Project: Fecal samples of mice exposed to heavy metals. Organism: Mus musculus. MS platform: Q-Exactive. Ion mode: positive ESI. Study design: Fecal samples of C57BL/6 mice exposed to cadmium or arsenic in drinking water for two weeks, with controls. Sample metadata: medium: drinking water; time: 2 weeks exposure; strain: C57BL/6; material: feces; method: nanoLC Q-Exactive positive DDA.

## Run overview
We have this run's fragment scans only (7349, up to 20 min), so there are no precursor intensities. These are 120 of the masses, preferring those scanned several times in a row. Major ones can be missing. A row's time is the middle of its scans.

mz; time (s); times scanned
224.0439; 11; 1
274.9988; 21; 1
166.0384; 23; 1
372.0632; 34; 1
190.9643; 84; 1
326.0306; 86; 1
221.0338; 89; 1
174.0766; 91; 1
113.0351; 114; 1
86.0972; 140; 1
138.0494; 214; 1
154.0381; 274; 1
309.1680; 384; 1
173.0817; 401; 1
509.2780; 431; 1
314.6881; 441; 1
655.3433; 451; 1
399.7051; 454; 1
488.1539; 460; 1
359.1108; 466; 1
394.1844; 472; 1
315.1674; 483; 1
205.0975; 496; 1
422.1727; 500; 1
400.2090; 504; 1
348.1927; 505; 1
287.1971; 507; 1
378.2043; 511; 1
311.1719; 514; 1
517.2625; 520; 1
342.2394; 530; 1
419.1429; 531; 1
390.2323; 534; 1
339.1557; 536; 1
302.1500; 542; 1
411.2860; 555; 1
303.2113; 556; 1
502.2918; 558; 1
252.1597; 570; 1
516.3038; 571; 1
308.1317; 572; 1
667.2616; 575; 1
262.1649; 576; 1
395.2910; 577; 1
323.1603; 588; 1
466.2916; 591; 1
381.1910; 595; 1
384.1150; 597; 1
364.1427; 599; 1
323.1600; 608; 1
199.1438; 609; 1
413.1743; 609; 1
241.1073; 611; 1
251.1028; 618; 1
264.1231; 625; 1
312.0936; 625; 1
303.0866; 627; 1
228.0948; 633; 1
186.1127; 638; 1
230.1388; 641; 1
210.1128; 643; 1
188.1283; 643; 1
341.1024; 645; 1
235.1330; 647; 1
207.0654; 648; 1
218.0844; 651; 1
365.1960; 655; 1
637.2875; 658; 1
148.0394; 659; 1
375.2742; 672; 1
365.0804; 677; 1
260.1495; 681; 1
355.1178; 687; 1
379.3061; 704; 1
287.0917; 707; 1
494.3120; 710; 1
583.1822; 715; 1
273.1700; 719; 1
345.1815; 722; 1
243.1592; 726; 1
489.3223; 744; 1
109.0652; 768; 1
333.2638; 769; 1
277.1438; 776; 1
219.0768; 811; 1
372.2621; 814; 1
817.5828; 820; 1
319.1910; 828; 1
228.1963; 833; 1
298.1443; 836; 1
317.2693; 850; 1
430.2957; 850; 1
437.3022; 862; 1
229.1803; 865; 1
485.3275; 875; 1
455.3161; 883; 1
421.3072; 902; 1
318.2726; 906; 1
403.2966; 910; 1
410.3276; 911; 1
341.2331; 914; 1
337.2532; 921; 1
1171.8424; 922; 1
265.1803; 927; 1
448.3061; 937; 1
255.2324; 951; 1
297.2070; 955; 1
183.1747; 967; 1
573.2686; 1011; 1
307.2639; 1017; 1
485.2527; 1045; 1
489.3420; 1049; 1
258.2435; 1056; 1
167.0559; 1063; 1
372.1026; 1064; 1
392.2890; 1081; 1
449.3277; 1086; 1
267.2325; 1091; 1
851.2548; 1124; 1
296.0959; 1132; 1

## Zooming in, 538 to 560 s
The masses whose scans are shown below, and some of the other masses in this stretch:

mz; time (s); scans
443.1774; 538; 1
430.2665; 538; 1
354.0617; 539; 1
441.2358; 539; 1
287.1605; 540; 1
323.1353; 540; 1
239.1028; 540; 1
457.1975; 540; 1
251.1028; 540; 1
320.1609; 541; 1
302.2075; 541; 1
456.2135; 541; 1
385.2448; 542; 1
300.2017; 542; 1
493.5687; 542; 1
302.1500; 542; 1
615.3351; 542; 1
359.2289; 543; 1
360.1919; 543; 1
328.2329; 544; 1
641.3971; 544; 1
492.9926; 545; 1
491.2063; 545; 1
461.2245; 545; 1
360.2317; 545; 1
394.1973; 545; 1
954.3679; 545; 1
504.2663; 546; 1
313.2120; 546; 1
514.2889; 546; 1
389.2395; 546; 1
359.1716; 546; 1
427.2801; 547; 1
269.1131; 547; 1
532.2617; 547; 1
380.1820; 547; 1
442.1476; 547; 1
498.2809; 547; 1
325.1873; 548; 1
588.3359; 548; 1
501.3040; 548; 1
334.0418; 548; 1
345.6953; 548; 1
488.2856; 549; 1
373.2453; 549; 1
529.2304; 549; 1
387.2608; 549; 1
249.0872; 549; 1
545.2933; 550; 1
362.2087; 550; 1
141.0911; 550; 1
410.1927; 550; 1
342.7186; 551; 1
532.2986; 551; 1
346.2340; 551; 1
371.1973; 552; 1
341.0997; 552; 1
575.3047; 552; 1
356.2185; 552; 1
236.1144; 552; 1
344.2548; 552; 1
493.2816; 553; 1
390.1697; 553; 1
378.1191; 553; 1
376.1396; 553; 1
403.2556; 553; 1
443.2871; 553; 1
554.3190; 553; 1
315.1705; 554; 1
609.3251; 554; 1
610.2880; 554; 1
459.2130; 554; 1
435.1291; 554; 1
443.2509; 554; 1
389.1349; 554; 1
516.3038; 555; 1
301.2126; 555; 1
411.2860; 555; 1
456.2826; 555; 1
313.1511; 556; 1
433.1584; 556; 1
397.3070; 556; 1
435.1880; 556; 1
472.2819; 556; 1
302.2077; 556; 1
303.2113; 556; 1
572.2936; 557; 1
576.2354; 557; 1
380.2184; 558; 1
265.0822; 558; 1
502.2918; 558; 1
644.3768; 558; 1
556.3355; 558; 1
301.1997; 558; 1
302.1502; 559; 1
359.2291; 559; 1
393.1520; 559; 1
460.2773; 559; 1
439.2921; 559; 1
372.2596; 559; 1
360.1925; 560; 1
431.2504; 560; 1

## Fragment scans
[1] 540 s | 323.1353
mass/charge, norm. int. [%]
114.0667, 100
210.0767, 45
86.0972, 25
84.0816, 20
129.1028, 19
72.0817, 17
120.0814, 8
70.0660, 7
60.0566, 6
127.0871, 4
Fragment formulas: 210.0767 C10H12NO4+, 129.1028 C6H13N2O+, 114.0667 C4H8N3O+, 86.0972 C5H12N+, 84.0816 C5H10N+, 72.0817 C4H10N+. Tentative composition C14H19N4O5+. Estimated probability 0.65.

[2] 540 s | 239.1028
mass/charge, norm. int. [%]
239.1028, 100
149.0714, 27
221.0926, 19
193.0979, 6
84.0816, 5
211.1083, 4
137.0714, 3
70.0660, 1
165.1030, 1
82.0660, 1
Peaks explained: 221.0926 C11H13N2O3+, 193.0979 C10H13N2O2+, 149.0714 C8H9N2O+. The ion is C11H15N2O4+. Estimated probability 0.99.

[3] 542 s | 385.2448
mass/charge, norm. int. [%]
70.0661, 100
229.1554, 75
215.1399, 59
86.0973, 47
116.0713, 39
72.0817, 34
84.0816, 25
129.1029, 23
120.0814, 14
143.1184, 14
Fragment formulas: 229.1554 C11H21N2O3+, 215.1399 C10H19N2O3+, 70.0661 C4H8N+. Likely formula C18H32N4O5 ([M+H]+, ion C18H33N4O5+). Estimated probability 0.96. Likely class: Polypeptides.

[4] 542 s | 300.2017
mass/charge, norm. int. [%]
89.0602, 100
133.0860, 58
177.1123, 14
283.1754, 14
Assigned ions: 283.1754 C12H27O7+, 133.0860 C6H13O3+, 89.0602 C4H9O2+. Hexaethylene glycol, OCCOCCOCCOCCOCCOCCO or a close isomer (C12H26O7, [M+NH4]+). Estimated probability 0.94.
Chance of each structure for C12H26O7 [M+NH4]+: Hexaethylene glycol, OCCOCCOCCOCCOCCOCCO: 0.47; not listed: 0.53

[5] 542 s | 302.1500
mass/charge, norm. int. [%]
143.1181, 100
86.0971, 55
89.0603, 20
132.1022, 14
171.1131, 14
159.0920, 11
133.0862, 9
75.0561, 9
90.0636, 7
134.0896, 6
Assigned product ions: 171.1131 C8H15N2O2+, 159.0920 C10H11N2+, 143.1181 C7H15N2O+, 132.1022 C6H14NO2+, 86.0971 C5H12N+, 75.0561 C2H7N2O+. The ion is C16H20N3O3+. Estimated probability 1.00. Likely class: Carboxylic acids and derivatives.

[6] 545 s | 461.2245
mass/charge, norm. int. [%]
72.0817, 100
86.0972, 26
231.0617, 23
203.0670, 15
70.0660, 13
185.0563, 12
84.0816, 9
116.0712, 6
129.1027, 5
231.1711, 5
Assigned ions: 231.0617 C8H11N2O6+, 86.0972 C5H12N+, 72.0817 C4H10N+. The ion is C19H33N4O9+. Estimated probability 0.99.

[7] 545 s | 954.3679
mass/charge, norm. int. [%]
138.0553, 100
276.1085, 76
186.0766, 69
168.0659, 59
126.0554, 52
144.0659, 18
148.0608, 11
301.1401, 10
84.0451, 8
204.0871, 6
Small ions: 144.0659 C6H10NO3+, 84.0451 C4H6NO+.

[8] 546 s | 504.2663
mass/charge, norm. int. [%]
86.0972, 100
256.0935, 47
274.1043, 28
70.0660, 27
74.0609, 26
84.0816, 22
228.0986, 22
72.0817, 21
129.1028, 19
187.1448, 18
Assigned ions: 274.1043 C10H16N3O6+, 256.0935 C10H14N3O5+, 86.0972 C5H12N+. Likely formula C21H37N5O9 ([M+H]+, ion C21H38N5O9+). Estimated probability 0.99.

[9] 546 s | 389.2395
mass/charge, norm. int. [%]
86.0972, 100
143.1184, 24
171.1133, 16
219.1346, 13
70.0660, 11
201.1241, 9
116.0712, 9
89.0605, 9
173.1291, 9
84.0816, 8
Assigned ions: 219.1346 C9H19N2O4+, 201.1241 C9H17N2O3+, 171.1133 C8H15N2O2+, 143.1184 C7H15N2O+, 86.0972 C5H12N+, 70.0660 C4H8N+. Likely formula C17H32N4O6 ([M+H]+, ion C17H33N4O6+). Estimated probability 0.96.

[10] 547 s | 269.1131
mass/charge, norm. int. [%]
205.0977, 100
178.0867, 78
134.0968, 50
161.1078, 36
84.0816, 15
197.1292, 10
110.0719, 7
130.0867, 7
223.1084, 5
Assigned product ions: 205.0977 C11H13N2O2+, 197.1292 C10H17N2O2+, 178.0867 C10H12NO2+, 161.1078 C10H13N2+, 134.0968 C9H12N+, 84.0816 C5H10N+. Likely formula C12H16N2O5 ([M+H]+, ion C12H17N2O5+). Estimated probability 0.99.
Chance of each structure for C12H16N2O5 [M+H]+: NC(CCCCn1c(C=O)ccc1C(=O)O)C(=O)O (in silico): 0.18; not listed: 0.82

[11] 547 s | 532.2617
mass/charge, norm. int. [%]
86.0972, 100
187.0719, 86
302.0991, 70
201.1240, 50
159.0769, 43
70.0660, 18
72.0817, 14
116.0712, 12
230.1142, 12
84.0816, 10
Peaks explained: 302.0991 C11H16N3O7+, 201.1240 C9H17N2O3+, 187.0719 C7H11N2O4+, 159.0769 C6H11N2O3+, 86.0972 C5H12N+, 70.0660 C4H8N+. Likely formula C22H37N5O10 ([M+H]+, ion C22H38N5O10+). Estimated probability 0.97.

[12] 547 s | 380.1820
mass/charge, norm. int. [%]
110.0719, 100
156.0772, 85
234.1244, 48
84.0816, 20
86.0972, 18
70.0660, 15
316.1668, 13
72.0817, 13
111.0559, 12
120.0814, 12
Likely formula C18H25N3O6 ([M+H]+, ion C18H26N3O6+). Estimated probability 0.93.

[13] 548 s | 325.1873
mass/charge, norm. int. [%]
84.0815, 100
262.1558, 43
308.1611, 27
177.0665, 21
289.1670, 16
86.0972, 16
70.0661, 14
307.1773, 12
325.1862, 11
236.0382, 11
Fragment formulas: 308.1611 C15H22N3O4+, 289.1670 C15H21N4O2+, 262.1558 C14H20N3O2+, 177.0665 C9H9N2O2+, 86.0972 C5H12N+, 84.0815 C5H10N+. Likely formula C15H24N4O4 ([M+H]+, ion C15H25N4O4+). Estimated probability 0.89. Likely class: Carboxylic acids and derivatives.
Chance of each structure for C15H24N4O4 [M+H]+: CC(C)Cc1cc(C(=O)NC(CCCCN)C(=O)O)nc(=O)[nH]1 (in silico): 0.11; not listed: 0.89

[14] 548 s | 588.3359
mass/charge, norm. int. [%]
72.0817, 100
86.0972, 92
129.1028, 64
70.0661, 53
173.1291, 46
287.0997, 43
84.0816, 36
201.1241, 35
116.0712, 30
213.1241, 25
Tentative composition C25H46N7O9+. Another ion of the same compound would help confirm this. Estimated probability 0.67.

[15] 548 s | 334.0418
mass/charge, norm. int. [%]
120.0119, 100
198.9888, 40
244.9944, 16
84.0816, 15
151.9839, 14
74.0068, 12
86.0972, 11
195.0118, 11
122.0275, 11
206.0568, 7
Assigned product ions: 244.9944 C9H9O4S2+, 198.9888 C8H7O2S2+, 120.0119 C3H6NO2S+, 84.0816 C5H10N+. Likely formula C12H15NO6S2 ([M+H]+, ion C12H16NO6S2+). Estimated probability 0.92.
Chance of each structure for C12H15NO6S2 [M+H]+: NC(CSSC(Cc1ccc(O)c(O)c1)C(=O)O)C(=O)O (in silico): 0.19; not listed: 0.81

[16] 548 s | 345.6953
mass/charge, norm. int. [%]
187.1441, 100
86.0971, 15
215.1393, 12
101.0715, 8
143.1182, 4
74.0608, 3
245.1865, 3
Small ions: 101.0715 C4H9N2O+, 86.0971 C5H12N+. Possible markers: 86.0971 (leucine or isoleucine immonium).

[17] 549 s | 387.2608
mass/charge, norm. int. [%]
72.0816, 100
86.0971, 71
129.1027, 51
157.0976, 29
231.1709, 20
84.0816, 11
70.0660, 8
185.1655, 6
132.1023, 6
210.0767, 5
Assigned product ions: 129.1027 C6H13N2O+, 86.0971 C5H12N+, 72.0816 C4H10N+. Likely formula C18H34N4O5 ([M+H]+, ion C18H35N4O5+). Estimated probability 0.99.
Chance of each structure for C18H34N4O5 [M+H]+: CCC(C)C(NC(=O)C(NC(=O)C(NC(=O)CN)C(C)C)C(C)C)C(=O)O (in silico): 0.08; CC(C)CC(NC(=O)C(NC(=O)C(NC(=O)CN)C(C)C)C(C)C)C(=O)O (in silico): 0.03; not listed: 0.89

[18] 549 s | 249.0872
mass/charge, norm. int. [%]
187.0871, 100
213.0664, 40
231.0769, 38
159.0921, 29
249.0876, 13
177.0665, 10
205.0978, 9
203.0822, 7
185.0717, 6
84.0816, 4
Assigned product ions: 213.0664 C12H9N2O2+, 187.0871 C11H11N2O+. Likely formula C12H12N2O4 ([M+H]+, ion C12H13N2O4+). Estimated probability 0.91.

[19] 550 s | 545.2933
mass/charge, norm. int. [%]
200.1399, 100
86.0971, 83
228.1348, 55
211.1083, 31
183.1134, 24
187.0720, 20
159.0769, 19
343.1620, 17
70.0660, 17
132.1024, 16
Fragments: 200.1399 C9H18N3O2+, 86.0971 C5H12N+. Likely formula C23H40N6O9 ([M+H]+, ion C23H41N6O9+). Estimated probability 0.98.

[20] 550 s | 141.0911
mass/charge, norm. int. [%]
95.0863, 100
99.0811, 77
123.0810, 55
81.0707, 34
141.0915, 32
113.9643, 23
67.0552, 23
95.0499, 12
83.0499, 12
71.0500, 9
Peaks explained: 123.0810 C8H11O+, 99.0811 C6H11O+, 95.0863 C7H11+, 81.0707 C6H9+. Likely formula C8H12O2 ([M+H]+, ion C8H13O2+). Estimated probability 0.82.

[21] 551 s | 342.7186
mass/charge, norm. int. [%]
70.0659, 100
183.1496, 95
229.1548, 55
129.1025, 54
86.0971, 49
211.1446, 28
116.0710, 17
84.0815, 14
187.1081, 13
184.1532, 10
Small ions: 116.0710 C5H10NO2+, 86.0971 C5H12N+, 84.0815 C5H10N+, 70.0659 C4H8N+. Possible markers: 86.0971 (leucine or isoleucine immonium), 70.0659 (proline immonium).

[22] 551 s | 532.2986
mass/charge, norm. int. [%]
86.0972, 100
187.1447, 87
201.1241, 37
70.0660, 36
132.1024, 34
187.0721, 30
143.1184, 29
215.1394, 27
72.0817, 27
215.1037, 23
Peaks explained: 201.1241 C9H17N2O3+, 187.1447 C9H19N2O2+, 187.0721 C7H11N2O4+, 132.1024 C6H14NO2+, 86.0972 C5H12N+, 70.0660 C4H8N+. Likely formula C23H41N5O9 ([M+H]+, ion C23H42N5O9+). Estimated probability 0.95.

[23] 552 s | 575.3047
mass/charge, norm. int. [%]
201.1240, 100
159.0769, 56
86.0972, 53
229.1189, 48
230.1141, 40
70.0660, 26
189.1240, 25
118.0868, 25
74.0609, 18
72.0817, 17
Fragment formulas: 230.1141 C9H16N3O4+, 229.1189 C10H17N2O4+, 201.1240 C9H17N2O3+, 159.0769 C6H11N2O3+, 86.0972 C5H12N+, 70.0660 C4H8N+. Likely formula C24H42N6O10 ([M+H]+, ion C24H43N6O10+). Estimated probability 0.98.

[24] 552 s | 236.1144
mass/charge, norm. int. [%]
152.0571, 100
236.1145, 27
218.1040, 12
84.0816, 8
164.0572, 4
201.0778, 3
Fragment formulas: 218.1040 C10H12N5O+, 152.0571 C5H6N5O+, 84.0816 C5H10N+. Likely formula C10H13N5O2 ([M+H]+, ion C10H14N5O2+). Estimated probability 0.98. Likely class: Imidazopyrimidines.

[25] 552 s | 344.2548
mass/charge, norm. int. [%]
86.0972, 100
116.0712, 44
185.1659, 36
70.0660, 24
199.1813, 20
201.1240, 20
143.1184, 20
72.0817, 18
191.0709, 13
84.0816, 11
Assigned ions: 201.1240 C9H17N2O3+, 199.1813 C11H23N2O+, 185.1659 C10H21N2O+, 116.0712 C5H10NO2+, 86.0972 C5H12N+, 70.0660 C4H8N+. Likely formula C17H33N3O4 ([M+H]+, ion C17H34N3O4+). Estimated probability 0.95.

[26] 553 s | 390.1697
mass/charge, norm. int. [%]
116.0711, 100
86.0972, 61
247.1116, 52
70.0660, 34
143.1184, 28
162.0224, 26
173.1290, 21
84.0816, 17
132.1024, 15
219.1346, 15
Fragment formulas: 247.1116 C10H19N2O3S+, 162.0224 C5H8NO3S+, 143.1184 C7H15N2O+, 116.0711 C5H10NO2+, 86.0972 C5H12N+, 70.0660 C4H8N+. Likely formula C16H27N3O6S ([M+H]+, ion C16H28N3O6S+). Estimated probability 0.93.

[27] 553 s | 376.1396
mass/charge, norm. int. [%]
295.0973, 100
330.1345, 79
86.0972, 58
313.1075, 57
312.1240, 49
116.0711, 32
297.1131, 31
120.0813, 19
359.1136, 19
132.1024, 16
Assigned product ions: 330.1345 C18H20NO5+, 295.0973 C18H15O4+, 86.0972 C5H12N+. The ion is C19H22NO7+. Estimated probability 0.98.

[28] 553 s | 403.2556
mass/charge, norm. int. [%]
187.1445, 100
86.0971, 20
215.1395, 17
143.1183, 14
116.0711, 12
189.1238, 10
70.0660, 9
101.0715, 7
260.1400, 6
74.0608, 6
Peaks explained: 187.1445 C9H19N2O2+, 86.0971 C5H12N+. Likely formula C18H34N4O6 ([M+H]+, ion C18H35N4O6+). Estimated probability 0.95.

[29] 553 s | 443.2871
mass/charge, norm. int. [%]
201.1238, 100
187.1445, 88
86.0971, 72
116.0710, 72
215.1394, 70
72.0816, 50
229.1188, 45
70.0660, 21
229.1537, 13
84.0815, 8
Assigned product ions: 215.1394 C10H19N2O3+, 201.1238 C9H17N2O3+, 187.1445 C9H19N2O2+, 116.0710 C5H10NO2+, 86.0971 C5H12N+, 72.0816 C4H10N+. Likely formula C21H38N4O6 ([M+H]+, ion C21H39N4O6+). Estimated probability 0.99.

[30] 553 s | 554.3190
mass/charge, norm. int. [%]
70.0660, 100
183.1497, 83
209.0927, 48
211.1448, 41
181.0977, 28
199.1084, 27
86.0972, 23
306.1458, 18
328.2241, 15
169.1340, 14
Peaks explained: 209.0927 C10H13N2O3+, 183.1497 C10H19N2O+, 70.0660 C4H8N+. Likely formula C26H43N5O8 ([M+H]+, ion C26H44N5O8+). Estimated probability 0.99.

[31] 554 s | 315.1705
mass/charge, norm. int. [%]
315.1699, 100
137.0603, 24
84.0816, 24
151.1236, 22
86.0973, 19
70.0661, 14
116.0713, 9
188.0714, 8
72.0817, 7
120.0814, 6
The ion is C18H23N2O3+. Another ion of the same compound would help confirm this. Estimated probability 0.94.

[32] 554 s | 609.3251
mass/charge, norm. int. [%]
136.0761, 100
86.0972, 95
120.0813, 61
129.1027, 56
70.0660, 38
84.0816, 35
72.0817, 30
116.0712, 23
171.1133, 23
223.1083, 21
Fragment formulas: 136.0761 C8H10NO+, 120.0813 C8H10N+, 86.0972 C5H12N+. Tentative composition C28H45N6O9+. Estimated probability 0.57.

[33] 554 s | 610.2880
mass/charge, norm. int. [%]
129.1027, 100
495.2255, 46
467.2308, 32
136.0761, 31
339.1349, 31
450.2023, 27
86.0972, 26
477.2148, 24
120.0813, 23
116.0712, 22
Small ions: 120.0813 C8H10N+, 116.0712 C5H10NO2+, 86.0972 C5H12N+. Possible markers: 120.0813 (phenylalanine immonium), 86.0972 (leucine or isoleucine immonium).

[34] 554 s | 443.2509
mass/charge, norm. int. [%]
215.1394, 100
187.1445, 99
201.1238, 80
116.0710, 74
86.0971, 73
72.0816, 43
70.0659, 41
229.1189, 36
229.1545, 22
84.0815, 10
Peaks explained: 215.1394 C10H19N2O3+, 201.1238 C9H17N2O3+, 187.1445 C9H19N2O2+. Likely formula C20H34N4O7 ([M+H]+, ion C20H35N4O7+). Estimated probability 0.96.

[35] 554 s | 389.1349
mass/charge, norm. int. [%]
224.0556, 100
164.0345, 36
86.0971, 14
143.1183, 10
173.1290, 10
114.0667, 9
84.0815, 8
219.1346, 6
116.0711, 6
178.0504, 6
Assigned product ions: 224.0556 C10H10NO5+, 164.0345 C8H6NO3+, 143.1183 C7H15N2O+, 116.0711 C5H10NO2+, 86.0971 C5H12N+, 84.0815 C5H10N+. Likely formula C19H20N2O7 ([M+H]+, ion C19H21N2O7+). Estimated probability 0.92.

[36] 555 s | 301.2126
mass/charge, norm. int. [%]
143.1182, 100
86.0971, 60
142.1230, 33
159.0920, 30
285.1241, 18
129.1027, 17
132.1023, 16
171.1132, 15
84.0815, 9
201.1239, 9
Peaks explained: 159.0920 C10H11N2+, 143.1182 C7H15N2O+, 142.1230 C8H16NO+, 132.1023 C6H14NO2+, 129.1027 C6H13N2O+, 86.0971 C5H12N+. Likely formula C15H28N2O4 ([M+H]+, ion C15H29N2O4+). Estimated probability 0.97.

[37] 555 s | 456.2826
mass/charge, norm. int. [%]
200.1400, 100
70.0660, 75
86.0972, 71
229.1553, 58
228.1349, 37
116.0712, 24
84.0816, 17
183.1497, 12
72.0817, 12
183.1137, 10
Fragments: 229.1553 C11H21N2O3+, 228.1349 C10H18N3O3+, 200.1400 C9H18N3O2+, 116.0712 C5H10NO2+, 86.0972 C5H12N+, 70.0660 C4H8N+. Likely formula C21H37N5O6 ([M+H]+, ion C21H38N5O6+). Estimated probability 0.97. Likely class: Polypeptides.

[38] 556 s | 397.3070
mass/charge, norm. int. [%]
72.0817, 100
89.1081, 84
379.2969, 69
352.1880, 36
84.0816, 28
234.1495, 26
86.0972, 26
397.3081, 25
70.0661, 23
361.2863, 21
Assigned ions: 379.2969 C22H39N2O3+, 89.1081 C4H13N2+, 72.0817 C4H10N+. Likely formula C22H40N2O4 ([M+H]+, ion C22H41N2O4+). Estimated probability 0.80.

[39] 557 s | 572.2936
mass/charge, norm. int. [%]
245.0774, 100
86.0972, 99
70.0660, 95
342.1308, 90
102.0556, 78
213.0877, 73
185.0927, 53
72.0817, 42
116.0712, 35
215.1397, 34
Assigned ions: 342.1308 C14H20N3O7+, 245.0774 C9H13N2O6+, 86.0972 C5H12N+, 70.0660 C4H8N+. Likely formula C25H41N5O10 ([M+H]+, ion C25H42N5O10+). Estimated probability 0.96.

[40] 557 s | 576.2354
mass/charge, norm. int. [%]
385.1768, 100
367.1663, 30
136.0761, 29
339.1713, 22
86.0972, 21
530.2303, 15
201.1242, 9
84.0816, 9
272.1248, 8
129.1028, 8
Precursor loses CH2O2 to 530.2303. Peaks explained: 385.1768 C21H25N2O5+, 367.1663 C21H23N2O4+, 339.1713 C20H23N2O3+, 136.0761 C8H10NO+. Tentative composition C31H34N3O8+. Estimated probability 0.82.
Chance of each structure for C31H33N3O8 [M+H]+: CCOC(=O)C1Cc2ccc(O)c(c2)Oc2ccc(cc2)CC(NC(C)=O)C(=O)NC(Cc2ccc(O)cc2)C(=O)N1: 0.14; not listed: 0.86

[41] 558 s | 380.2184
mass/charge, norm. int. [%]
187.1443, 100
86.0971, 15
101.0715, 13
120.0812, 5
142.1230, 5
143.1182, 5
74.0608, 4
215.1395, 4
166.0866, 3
Peaks explained: 187.1443 C9H19N2O2+, 101.0715 C4H9N2O+, 86.0971 C5H12N+. Likely formula C19H29N3O5 ([M+H]+, ion C19H30N3O5+). Estimated probability 1.00.
Chance of each structure for C19H29N3O5 [M+H]+: Thr-Ile-Phe, CCC(C)C(NC(=O)C(N)C(C)O)C(=O)NC(Cc1ccccc1)C(=O)O: 0.44; Thr-Leu-Phe, CC(C)CC(NC(=O)C(N)C(C)O)C(=O)NC(Cc1ccccc1)C(=O)O: 0.07; not listed: 0.49

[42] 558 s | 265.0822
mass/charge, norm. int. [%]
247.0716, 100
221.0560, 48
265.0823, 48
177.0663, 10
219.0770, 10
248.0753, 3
Fragments: 247.0716 C12H11N2O4+, 221.0560 C10H9N2O4+, 219.0770 C11H11N2O3+, 177.0663 C9H9N2O2+. Likely formula C12H12N2O5 ([M+H]+, ion C12H13N2O5+). Estimated probability 0.87.
Chance of each structure for C12H12N2O5 [M+H]+: temodox, Cc1c(C(=O)OCCO)[n+]([O-])c2ccccc2[n+]1[O-]: 0.34; not listed: 0.66

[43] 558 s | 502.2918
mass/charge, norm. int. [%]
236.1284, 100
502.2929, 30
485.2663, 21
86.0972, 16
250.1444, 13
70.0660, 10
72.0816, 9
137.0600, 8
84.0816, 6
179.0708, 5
Fragments: 485.2663 C27H37N2O6+, 250.1444 C14H20NO3+, 236.1284 C13H18NO3+, 86.0972 C5H12N+, 72.0816 C4H10N+, 70.0660 C4H8N+. Likely formula C27H39N3O6 ([M+H]+, ion C27H40N3O6+). Estimated probability 0.94.
Chance of each structure for C27H39N3O6 [M+H]+: COc1cc(CCC(=O)NCCCCNCCCNC(=O)CCc2ccc(O)c(OC)c2)ccc1O (in silico): 0.16; COc1ccc(CCC(=O)NCCCCNCCCNC(=O)CCc2ccc(OC)c(O)c2)cc1O (in silico): 0.03; not listed: 0.81

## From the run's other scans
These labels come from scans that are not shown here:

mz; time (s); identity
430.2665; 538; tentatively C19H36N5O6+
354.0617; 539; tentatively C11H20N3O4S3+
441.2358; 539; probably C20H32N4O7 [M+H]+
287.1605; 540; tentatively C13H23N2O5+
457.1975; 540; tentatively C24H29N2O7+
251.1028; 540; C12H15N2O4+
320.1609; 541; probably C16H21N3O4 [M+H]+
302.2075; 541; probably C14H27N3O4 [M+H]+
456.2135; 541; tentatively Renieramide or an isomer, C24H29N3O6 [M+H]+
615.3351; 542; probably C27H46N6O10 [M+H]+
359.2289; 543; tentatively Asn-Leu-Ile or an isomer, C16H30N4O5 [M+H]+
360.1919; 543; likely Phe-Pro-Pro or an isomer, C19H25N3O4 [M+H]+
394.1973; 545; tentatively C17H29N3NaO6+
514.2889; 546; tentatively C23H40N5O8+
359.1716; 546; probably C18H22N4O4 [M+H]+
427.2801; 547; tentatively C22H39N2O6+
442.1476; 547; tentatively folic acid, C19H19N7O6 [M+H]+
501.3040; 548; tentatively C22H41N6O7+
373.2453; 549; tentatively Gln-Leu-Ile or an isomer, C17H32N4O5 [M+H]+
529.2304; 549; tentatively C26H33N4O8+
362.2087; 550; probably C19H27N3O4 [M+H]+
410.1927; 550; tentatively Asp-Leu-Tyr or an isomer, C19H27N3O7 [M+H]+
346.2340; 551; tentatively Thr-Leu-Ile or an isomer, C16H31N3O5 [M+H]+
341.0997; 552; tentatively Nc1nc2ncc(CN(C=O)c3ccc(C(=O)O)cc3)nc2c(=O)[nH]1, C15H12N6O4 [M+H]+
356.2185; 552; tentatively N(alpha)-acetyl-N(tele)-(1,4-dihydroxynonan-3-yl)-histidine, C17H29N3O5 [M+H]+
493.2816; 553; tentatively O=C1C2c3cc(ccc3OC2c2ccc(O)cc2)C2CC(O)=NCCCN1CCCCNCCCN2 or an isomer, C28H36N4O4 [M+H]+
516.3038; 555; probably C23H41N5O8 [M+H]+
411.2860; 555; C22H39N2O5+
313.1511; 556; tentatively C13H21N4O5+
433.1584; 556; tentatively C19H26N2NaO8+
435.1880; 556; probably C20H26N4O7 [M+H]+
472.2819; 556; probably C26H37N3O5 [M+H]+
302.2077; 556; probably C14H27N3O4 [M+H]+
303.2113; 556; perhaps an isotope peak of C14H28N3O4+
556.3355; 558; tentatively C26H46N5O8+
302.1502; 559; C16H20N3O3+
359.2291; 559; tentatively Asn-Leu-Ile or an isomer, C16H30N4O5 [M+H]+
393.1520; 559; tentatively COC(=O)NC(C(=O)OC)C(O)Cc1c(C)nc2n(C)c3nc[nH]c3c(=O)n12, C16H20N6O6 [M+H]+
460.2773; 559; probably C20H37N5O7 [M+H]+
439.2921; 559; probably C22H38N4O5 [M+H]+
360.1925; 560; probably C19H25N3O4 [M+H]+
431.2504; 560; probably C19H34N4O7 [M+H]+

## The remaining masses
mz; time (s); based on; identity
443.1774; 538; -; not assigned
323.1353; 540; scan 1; tentatively C14H19N4O5+
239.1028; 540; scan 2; C11H15N2O4+
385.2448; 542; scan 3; probably C18H32N4O5 [M+H]+
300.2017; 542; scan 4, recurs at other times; Hexaethylene glycol or an isomer, C12H26O7 [M+NH4]+, usually a lab contaminant (perhaps background, or a peak's tail)
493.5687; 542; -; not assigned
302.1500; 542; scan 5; C16H20N3O3+
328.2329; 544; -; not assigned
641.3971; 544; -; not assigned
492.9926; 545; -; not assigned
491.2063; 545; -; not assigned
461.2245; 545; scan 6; C19H33N4O9+
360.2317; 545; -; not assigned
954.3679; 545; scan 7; not assigned
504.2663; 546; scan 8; probably C21H37N5O9 [M+H]+
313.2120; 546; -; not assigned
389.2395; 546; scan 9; probably C17H32N4O6 [M+H]+
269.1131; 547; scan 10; probably C12H16N2O5 [M+H]+
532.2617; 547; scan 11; probably C22H37N5O10 [M+H]+
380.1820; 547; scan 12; probably C18H25N3O6 [M+H]+
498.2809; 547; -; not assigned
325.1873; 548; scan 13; probably C15H24N4O4 [M+H]+
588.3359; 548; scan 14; tentatively C25H46N7O9+
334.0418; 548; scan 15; probably C12H15NO6S2 [M+H]+
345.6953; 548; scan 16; not assigned
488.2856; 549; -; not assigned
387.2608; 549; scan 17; probably C18H34N4O5 [M+H]+
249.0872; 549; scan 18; probably C12H12N2O4 [M+H]+
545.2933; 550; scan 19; probably C23H40N6O9 [M+H]+
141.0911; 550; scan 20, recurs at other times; probably C8H12O2 [M+H]+ (perhaps background, or a peak's tail)
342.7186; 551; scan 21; not assigned
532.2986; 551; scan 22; probably C23H41N5O9 [M+H]+
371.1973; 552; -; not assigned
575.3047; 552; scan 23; probably C24H42N6O10 [M+H]+
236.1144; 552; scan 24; probably C10H13N5O2 [M+H]+
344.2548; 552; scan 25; probably C17H33N3O4 [M+H]+
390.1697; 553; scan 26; probably C16H27N3O6S [M+H]+
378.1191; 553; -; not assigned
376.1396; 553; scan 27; C19H22NO7+
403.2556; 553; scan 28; probably C18H34N4O6 [M+H]+
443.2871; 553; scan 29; probably C21H38N4O6 [M+H]+
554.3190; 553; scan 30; probably C26H43N5O8 [M+H]+
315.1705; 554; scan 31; probably C18H23N2O3+
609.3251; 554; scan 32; tentatively C28H45N6O9+
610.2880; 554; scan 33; not assigned
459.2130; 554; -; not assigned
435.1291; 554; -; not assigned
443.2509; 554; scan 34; probably C20H34N4O7 [M+H]+
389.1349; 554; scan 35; probably C19H20N2O7 [M+H]+
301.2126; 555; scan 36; probably C15H28N2O4 [M+H]+
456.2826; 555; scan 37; probably C21H37N5O6 [M+H]+
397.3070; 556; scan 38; probably C22H40N2O4 [M+H]+
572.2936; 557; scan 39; probably C25H41N5O10 [M+H]+
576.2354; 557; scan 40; tentatively C31H34N3O8+
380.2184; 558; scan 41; probably C19H29N3O5 [M+H]+
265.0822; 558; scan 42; probably C12H12N2O5 [M+H]+
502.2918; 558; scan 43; probably C27H39N3O6 [M+H]+
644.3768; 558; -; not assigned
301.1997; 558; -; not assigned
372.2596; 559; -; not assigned